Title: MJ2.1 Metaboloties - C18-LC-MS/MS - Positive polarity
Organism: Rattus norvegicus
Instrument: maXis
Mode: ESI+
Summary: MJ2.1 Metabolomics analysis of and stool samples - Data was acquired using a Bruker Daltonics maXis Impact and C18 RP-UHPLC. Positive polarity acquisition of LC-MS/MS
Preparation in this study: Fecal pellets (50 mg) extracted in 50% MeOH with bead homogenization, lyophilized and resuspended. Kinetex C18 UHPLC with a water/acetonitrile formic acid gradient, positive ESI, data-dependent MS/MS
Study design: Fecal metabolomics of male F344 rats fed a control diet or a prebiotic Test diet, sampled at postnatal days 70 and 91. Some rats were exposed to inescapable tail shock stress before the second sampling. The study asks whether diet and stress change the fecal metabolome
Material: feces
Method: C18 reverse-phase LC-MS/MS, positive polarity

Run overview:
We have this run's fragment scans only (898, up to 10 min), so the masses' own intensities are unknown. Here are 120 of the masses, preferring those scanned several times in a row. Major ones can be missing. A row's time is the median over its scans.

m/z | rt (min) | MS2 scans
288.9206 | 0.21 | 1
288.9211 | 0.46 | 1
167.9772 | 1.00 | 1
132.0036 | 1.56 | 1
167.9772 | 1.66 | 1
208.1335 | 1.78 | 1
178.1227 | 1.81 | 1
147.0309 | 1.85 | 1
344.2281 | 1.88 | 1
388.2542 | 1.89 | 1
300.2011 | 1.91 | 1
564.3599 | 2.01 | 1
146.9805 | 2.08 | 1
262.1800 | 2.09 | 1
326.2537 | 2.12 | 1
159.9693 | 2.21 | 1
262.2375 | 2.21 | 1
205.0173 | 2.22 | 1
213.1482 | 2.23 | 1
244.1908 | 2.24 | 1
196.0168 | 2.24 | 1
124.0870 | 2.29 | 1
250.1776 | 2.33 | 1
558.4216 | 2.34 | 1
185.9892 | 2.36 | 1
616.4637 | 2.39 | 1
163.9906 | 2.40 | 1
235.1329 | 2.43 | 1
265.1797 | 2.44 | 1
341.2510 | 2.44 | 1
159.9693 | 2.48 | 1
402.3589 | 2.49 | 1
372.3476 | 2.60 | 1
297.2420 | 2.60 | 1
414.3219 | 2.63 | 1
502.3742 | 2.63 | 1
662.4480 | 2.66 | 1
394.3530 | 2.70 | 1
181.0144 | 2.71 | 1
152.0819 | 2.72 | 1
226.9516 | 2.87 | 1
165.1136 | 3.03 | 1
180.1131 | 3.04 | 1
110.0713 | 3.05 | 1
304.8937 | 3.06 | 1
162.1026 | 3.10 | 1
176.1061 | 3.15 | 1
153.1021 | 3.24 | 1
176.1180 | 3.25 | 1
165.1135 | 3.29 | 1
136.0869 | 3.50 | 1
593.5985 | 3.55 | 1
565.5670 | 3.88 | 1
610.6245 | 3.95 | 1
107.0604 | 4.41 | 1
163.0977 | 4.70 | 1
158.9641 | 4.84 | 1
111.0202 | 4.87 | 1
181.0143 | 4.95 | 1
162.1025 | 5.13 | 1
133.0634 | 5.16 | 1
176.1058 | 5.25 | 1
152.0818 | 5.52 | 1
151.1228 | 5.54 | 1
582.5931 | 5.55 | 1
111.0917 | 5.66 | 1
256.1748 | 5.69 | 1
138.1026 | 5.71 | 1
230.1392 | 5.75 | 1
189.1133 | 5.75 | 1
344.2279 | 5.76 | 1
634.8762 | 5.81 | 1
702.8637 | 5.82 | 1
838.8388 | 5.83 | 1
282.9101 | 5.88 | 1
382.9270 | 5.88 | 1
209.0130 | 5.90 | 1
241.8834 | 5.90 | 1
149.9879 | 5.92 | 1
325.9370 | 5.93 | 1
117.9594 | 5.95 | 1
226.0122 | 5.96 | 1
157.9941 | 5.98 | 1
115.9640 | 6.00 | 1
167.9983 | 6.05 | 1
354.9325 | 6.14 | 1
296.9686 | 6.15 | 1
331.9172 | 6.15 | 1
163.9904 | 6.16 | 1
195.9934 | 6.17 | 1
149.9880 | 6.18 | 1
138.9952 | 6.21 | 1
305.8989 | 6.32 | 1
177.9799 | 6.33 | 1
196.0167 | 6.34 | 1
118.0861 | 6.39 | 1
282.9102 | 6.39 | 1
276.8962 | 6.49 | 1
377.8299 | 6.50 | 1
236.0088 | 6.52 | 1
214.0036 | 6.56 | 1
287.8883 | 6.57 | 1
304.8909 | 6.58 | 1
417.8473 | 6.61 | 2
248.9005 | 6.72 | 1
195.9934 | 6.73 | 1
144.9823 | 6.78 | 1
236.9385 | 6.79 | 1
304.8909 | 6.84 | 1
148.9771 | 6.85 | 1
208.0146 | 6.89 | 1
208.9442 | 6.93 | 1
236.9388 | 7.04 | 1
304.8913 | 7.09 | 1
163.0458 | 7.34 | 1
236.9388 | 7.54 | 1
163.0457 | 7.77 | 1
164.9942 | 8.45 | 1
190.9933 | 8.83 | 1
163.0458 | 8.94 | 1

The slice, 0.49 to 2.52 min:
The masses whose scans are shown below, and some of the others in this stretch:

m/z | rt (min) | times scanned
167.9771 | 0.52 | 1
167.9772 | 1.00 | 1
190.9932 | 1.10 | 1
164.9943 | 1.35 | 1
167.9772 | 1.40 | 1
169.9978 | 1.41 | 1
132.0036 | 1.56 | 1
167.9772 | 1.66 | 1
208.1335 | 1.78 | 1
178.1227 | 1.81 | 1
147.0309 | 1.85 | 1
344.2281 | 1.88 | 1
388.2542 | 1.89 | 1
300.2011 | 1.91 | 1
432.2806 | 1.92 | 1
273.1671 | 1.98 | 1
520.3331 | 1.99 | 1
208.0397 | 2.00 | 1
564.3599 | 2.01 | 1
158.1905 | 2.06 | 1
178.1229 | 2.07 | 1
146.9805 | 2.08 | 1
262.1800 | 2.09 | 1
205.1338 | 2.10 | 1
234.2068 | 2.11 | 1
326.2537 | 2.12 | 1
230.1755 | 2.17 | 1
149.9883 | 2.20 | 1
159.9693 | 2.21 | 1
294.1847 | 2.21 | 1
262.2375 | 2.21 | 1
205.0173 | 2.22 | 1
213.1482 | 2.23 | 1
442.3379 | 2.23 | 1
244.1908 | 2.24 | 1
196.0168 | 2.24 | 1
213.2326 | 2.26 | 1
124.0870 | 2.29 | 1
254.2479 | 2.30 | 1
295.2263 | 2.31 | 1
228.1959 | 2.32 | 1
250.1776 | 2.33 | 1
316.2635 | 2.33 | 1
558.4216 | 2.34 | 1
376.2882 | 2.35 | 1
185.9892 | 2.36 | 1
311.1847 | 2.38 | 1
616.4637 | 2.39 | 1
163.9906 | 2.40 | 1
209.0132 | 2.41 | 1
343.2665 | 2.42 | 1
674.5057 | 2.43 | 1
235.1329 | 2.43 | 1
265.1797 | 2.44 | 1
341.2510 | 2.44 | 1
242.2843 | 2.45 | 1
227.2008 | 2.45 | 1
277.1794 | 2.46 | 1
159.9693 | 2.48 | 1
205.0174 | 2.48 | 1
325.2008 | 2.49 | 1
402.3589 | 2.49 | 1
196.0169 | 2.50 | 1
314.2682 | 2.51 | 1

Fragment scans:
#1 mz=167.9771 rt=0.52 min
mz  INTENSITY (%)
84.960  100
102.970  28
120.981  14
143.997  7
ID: Likely inorganic or metal-containing ion. (p = 0.80)

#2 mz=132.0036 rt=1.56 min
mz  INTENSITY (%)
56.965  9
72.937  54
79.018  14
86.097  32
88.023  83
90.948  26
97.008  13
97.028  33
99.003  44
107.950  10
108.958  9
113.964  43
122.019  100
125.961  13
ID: No confident match or formula.

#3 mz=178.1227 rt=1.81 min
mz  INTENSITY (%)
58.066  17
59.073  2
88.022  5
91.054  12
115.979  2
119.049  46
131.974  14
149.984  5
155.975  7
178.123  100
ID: Ion formula C11H16NO+; adduct and structure open. (p = 0.99)

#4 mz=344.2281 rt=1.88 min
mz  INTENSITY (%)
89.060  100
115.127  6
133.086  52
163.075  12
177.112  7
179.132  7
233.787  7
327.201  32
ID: heptaethylene glycol, OCCOCCOCCOCCOCCOCCOCCO; C14H30O8, [M+NH4]+. No standard was run. (p = 0.94). Likely class: Organooxygen compounds.
Candidates for C14H30O8 [M+NH4]+, with the chance of each: heptaethylene glycol, OCCOCCOCCOCCOCCOCCOCCO 94%; none of these 6%

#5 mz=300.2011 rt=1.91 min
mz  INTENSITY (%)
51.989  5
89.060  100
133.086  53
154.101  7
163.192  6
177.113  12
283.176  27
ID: Hexaethylene glycol, OCCOCCOCCOCCOCCOCCO or a close isomer (C12H26O7, [M+NH4]+). (p = 0.93). Likely class: Organooxygen compounds.
Candidates for C12H26O7 [M+NH4]+, with the chance of each: Hexaethylene glycol, OCCOCCOCCOCCOCCOCCO 47%; none of these 53%

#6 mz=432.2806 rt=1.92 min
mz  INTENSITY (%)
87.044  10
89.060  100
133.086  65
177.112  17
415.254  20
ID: Nonaethylene glycol, OCCOCCOCCOCCOCCOCCOCCOCCOCCO or a close isomer (C18H38O10, [M+NH4]+). (p = 0.94). Likely class: Organooxygen compounds.
Candidates for C18H38O10 [M+NH4]+, with the chance of each: Nonaethylene glycol, OCCOCCOCCOCCOCCOCCOCCOCCOCCO 44%; none of these 56%

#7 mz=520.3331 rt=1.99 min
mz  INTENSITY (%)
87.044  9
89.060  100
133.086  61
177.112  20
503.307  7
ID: [M+NH4]+ of undecaethylene glycol (C22H46O12); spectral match. OCCOCCOCCOCCOCCOCCOCCOCCOCCOCCOCCO. (Organooxygen compounds)

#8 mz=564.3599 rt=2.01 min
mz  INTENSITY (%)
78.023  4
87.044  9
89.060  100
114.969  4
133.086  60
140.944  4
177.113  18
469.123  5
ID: dodecaethylene glycol, OCCOCCOCCOCCOCCOCCOCCOCCOCCOCCOCCOCCO; C24H50O13, [M+NH4]+. No standard was run. (p = 0.96). Likely class: Organooxygen compounds.
Candidates for C24H50O13 [M+NH4]+, with the chance of each: dodecaethylene glycol, OCCOCCOCCOCCOCCOCCOCCOCCOCCOCCOCCOCCO 96%; none of these 4%

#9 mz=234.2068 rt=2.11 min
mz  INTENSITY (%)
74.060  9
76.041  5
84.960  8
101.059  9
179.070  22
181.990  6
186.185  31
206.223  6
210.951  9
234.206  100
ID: Best ion formula, uncertain: C12H28NO3+.

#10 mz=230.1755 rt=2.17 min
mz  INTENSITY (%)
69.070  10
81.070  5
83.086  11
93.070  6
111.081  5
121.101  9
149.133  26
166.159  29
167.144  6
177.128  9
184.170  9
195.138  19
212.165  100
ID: Likely formula C12H23NO3 ([M+H]+, ion C12H24NO3+). (p = 0.96). Likely class: Fatty Acyls.
Candidates for C12H23NO3 [M+H]+, with the chance of each: 12-amino-12-oxododecanoic acid, NC(=O)CCCCCCCCCCC(=O)O (in silico) 21%; none of these 79%

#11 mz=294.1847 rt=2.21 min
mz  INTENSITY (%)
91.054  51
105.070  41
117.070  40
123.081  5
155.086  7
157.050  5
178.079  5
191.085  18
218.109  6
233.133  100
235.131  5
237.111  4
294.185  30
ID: Ion formula C20H24NO+; adduct and structure open. (p = 1.00) Likely class: Dibenzocycloheptenes.

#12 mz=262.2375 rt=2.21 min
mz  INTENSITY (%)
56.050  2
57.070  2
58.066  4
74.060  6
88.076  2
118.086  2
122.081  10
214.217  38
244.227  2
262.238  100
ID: [M+H]+ of C14H31NO3; a weak lead is N,N-bis(2-hydroxyethyl)decan-1-amine oxide, CCCCCCCCCC[N+]([O-])(CCO)CCO or something close to it. (p = 0.64)

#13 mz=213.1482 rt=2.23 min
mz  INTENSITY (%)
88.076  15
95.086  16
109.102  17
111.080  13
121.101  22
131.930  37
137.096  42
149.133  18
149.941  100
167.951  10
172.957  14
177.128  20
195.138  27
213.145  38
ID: Appears at about the same time as scan 10, and together they fit one molecule, C12H23NO3, as [M+H]+ there and [M+H-NH3]+ here. So this ion is probably C12H21O3+.

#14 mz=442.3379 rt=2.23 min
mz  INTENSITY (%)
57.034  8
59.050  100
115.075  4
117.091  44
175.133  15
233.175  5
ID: PPG (7), CC(O)COC(C)COC(C)COC(C)COC(C)COC(C)COC(C)CO or a close isomer (C21H44O8, [M+NH4]+). (p = 0.97). Likely class: Organooxygen compounds.
Candidates for C21H44O8 [M+NH4]+, with the chance of each: PPG (7), CC(O)COC(C)COC(C)COC(C)COC(C)COC(C)COC(C)CO 43%; CC(O)COCC(C)OCC(C)OCC(C)OCC(C)OCC(C)OCC(C)O 3%; none of these 54%

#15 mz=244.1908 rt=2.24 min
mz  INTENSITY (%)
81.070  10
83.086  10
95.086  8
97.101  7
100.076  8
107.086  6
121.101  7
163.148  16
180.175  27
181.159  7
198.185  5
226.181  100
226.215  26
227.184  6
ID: Likely formula C13H25NO3 ([M+H]+, ion C13H26NO3+). (p = 0.96). Likely class: Fatty Acyls.
Candidates for C13H25NO3 [M+H]+, with the chance of each: 13-amino-13-oxotridecanoic acid, NC(=O)CCCCCCCCCCCC(=O)O (in silico) 21%; none of these 79%

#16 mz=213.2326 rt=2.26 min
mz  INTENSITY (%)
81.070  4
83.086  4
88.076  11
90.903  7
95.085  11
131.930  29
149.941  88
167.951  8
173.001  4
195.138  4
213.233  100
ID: Unassigned.

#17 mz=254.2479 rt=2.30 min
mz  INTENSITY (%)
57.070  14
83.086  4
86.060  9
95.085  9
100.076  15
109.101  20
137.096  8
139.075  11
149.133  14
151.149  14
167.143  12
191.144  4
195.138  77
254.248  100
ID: Likely formula C16H31NO ([M+H]+, ion C16H32NO+).

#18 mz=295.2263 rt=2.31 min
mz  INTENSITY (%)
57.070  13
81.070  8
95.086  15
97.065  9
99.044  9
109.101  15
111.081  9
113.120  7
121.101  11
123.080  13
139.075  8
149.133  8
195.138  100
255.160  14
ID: Ion formula C18H31O3+; adduct and structure open. (p = 0.99)

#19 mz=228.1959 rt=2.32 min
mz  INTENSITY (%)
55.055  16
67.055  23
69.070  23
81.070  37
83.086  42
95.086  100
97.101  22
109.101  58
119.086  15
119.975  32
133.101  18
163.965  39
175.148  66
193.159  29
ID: Ion formula C13H26NO2+; adduct and structure open. (p = 1.00)

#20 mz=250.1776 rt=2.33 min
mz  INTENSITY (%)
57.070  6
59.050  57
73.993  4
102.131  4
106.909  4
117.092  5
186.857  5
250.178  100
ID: Likely formula C13H25NO2 ([M+Na]+, ion C13H25NNaO2+). This ion alone may not settle the call. (p = 0.80)

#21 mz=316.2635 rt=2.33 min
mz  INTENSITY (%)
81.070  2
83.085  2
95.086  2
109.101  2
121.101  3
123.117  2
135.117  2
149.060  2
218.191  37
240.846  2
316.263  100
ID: Best ion formula, uncertain: C21H34NO+. (p = 0.75)

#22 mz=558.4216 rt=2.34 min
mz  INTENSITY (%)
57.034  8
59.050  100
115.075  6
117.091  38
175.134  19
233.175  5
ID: PPG (9), CC(O)COC(C)COC(C)COC(C)COC(C)COC(C)COC(C)COC(C)COC(C)CO or a close isomer (C27H56O10, [M+NH4]+). (p = 0.93). Likely class: Organooxygen compounds.
Candidates for C27H56O10 [M+NH4]+, with the chance of each: PPG (9), CC(O)COC(C)COC(C)COC(C)COC(C)COC(C)COC(C)COC(C)COC(C)CO 49%; none of these 51%

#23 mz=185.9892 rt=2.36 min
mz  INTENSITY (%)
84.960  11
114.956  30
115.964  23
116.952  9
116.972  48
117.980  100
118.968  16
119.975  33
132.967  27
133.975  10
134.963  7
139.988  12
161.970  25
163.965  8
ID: Likely inorganic or metal-containing ion. (p = 0.80)

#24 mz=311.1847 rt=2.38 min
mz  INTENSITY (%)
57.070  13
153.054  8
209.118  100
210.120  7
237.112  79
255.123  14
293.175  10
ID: Precursor loses C4H8 to 255.123. Likely formula C17H26O5 ([M+H]+, ion C17H27O5+). (p = 0.83)

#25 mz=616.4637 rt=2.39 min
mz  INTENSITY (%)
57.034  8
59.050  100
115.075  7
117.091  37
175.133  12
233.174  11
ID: PPG (10), CC(O)COC(C)COC(C)COC(C)COC(C)COC(C)COC(C)COC(C)COC(C)COC(C)CO or a close isomer (C30H62O11, [M+NH4]+). (p = 0.99). Likely class: Organooxygen compounds.
Candidates for C30H62O11 [M+NH4]+, with the chance of each: PPG (10), CC(O)COC(C)COC(C)COC(C)COC(C)COC(C)COC(C)COC(C)COC(C)COC(C)CO 41%; CC(O)COC(C)COC(C)COC(C)COC(C)COCC(C)OCC(C)OCC(C)OCC(C)OCC(C)O 6%; none of these 53%

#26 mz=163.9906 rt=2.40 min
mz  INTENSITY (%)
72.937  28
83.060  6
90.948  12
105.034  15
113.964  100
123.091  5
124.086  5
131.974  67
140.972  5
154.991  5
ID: Likely inorganic or metal-containing ion. (p = 0.80)

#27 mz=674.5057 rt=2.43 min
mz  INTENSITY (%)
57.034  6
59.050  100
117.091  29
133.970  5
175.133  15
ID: PPG (11), CC(O)COC(C)COC(C)COC(C)COC(C)COC(C)COC(C)COC(C)COC(C)COC(C)COC(C)CO or a close isomer (C33H68O12, [M+NH4]+). (p = 0.96). Likely class: Organooxygen compounds.
Candidates for C33H68O12 [M+NH4]+, with the chance of each: PPG (11), CC(O)COC(C)COC(C)COC(C)COC(C)COC(C)COC(C)COC(C)COC(C)COC(C)COC(C)CO 46%; none of these 54%

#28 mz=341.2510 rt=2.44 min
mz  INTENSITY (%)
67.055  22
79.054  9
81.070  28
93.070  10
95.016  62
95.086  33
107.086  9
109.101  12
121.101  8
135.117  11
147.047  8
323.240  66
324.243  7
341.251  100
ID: Precursor loses H2O to 323.240. Tentative formulas, best first: C20H37O2S+ 0.38.

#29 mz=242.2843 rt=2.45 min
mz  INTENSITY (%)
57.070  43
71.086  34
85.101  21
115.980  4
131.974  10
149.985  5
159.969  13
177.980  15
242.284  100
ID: Ion formula C16H36N+; adduct and structure open. (p = 1.00) Likely class: Organonitrogen compounds.

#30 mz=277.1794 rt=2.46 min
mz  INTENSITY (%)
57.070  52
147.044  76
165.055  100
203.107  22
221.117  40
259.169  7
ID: Ion formula C17H25O3+; adduct and structure open. (p = 1.00) Likely class: Cinnamic acids and derivatives.

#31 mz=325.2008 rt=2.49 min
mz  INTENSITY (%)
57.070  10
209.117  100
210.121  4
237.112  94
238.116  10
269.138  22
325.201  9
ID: Precursor loses C4H8 to 269.138. Likely formula C18H28O5 ([M+H]+, ion C18H29O5+). (p = 0.82)

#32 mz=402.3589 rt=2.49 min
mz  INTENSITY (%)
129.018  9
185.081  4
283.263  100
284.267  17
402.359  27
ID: [M]+ of C23H48NO4; a weak lead is 2-hexadecanoyloxyethyl-bis(2-hydroxyethyl)-methylazanium, CCCCCCCCCCCCCCCC(=O)OCC[N+](C)(CCO)CCO or something close to it. (p = 0.69)

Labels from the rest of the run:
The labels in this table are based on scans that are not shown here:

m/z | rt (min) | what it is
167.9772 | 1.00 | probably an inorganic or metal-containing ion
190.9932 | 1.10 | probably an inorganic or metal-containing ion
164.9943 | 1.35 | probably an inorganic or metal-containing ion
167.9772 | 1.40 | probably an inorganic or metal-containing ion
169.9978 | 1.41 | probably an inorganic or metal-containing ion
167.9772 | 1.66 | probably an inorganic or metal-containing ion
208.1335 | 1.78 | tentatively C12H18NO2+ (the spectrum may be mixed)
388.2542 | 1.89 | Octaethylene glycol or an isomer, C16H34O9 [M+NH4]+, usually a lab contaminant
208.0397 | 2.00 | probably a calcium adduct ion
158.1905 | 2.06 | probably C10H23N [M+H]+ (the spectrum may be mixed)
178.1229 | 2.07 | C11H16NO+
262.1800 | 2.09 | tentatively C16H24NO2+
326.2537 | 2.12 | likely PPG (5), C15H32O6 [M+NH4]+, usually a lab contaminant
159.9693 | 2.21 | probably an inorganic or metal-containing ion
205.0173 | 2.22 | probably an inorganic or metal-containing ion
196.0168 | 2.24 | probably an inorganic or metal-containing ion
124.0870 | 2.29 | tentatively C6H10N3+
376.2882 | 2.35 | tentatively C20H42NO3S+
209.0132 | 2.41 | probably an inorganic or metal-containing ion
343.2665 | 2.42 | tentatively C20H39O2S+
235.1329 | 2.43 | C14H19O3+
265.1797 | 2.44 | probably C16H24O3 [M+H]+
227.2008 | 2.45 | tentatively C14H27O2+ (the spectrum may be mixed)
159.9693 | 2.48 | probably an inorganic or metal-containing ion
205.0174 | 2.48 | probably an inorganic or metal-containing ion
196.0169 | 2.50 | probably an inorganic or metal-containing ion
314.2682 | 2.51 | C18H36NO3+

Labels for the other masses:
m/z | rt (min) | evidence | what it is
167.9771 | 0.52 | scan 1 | probably an inorganic or metal-containing ion
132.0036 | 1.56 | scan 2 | unassigned
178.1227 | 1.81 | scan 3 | C11H16NO+
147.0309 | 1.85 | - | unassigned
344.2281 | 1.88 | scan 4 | heptaethylene glycol, C14H30O8 [M+NH4]+, usually a lab contaminant
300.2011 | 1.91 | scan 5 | Hexaethylene glycol or an isomer, C12H26O7 [M+NH4]+, usually a lab contaminant
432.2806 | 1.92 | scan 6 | Nonaethylene glycol or an isomer, C18H38O10 [M+NH4]+, usually a lab contaminant
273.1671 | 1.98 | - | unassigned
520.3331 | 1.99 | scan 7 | putatively undecaethylene glycol, C22H46O12 [M+NH4]+, usually a lab contaminant
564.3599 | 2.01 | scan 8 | dodecaethylene glycol, C24H50O13 [M+NH4]+, usually a lab contaminant
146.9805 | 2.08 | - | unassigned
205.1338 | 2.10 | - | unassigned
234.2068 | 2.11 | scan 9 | tentatively C12H28NO3+
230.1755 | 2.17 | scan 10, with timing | probably [M+NH4]+ of the molecule that gives 213.1482 (C12H20O3)
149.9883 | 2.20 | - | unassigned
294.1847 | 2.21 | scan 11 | C20H24NO+
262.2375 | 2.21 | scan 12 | tentatively N,N-bis(2-hydroxyethyl)decan-1-amine oxide or an isomer, C14H31NO3 [M+H]+, usually a lab contaminant
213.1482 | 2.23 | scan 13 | probably C12H20O3 [M+H]+
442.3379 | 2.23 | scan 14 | PPG (7) or an isomer, C21H44O8 [M+NH4]+, usually a lab contaminant
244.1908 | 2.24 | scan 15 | probably C13H25NO3 [M+H]+
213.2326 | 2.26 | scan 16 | unassigned
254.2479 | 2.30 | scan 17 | probably C16H31NO [M+H]+
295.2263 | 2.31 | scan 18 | C18H31O3+
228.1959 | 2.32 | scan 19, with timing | probably [M+H]+ of the molecule that gives 250.1776 (C13H25NO2)
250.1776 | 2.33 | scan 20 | probably C13H25NO2 [M+Na]+
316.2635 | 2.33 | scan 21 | tentatively C21H34NO+
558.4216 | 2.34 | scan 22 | PPG (9) or an isomer, C27H56O10 [M+NH4]+, usually a lab contaminant
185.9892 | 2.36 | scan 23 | probably an inorganic or metal-containing ion
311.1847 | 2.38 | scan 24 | probably C17H26O5 [M+H]+
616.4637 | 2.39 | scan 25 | PPG (10) or an isomer, C30H62O11 [M+NH4]+, usually a lab contaminant
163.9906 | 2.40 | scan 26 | probably an inorganic or metal-containing ion
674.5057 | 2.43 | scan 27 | PPG (11) or an isomer, C33H68O12 [M+NH4]+, usually a lab contaminant
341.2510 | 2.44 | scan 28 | unassigned
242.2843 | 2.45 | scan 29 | C16H36N+
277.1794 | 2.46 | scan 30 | C17H25O3+
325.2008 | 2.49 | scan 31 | probably C18H28O5 [M+H]+
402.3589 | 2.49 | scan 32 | tentatively 2-hexadecanoyloxyethyl-bis(2-hydroxyethyl)-methylazanium or an isomer, C23H48NO4 [M]+, usually a lab contaminant

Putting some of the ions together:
- At 2.23 min, 2 masses probably come from one molecule, C12H20O3: 213.1482 [M+H]+ and 230.1755 [M+NH4]+.
- At 2.33 min, 2 masses probably come from one molecule, C13H25NO2: 250.1776 [M+Na]+ and 228.1959 [M+H]+.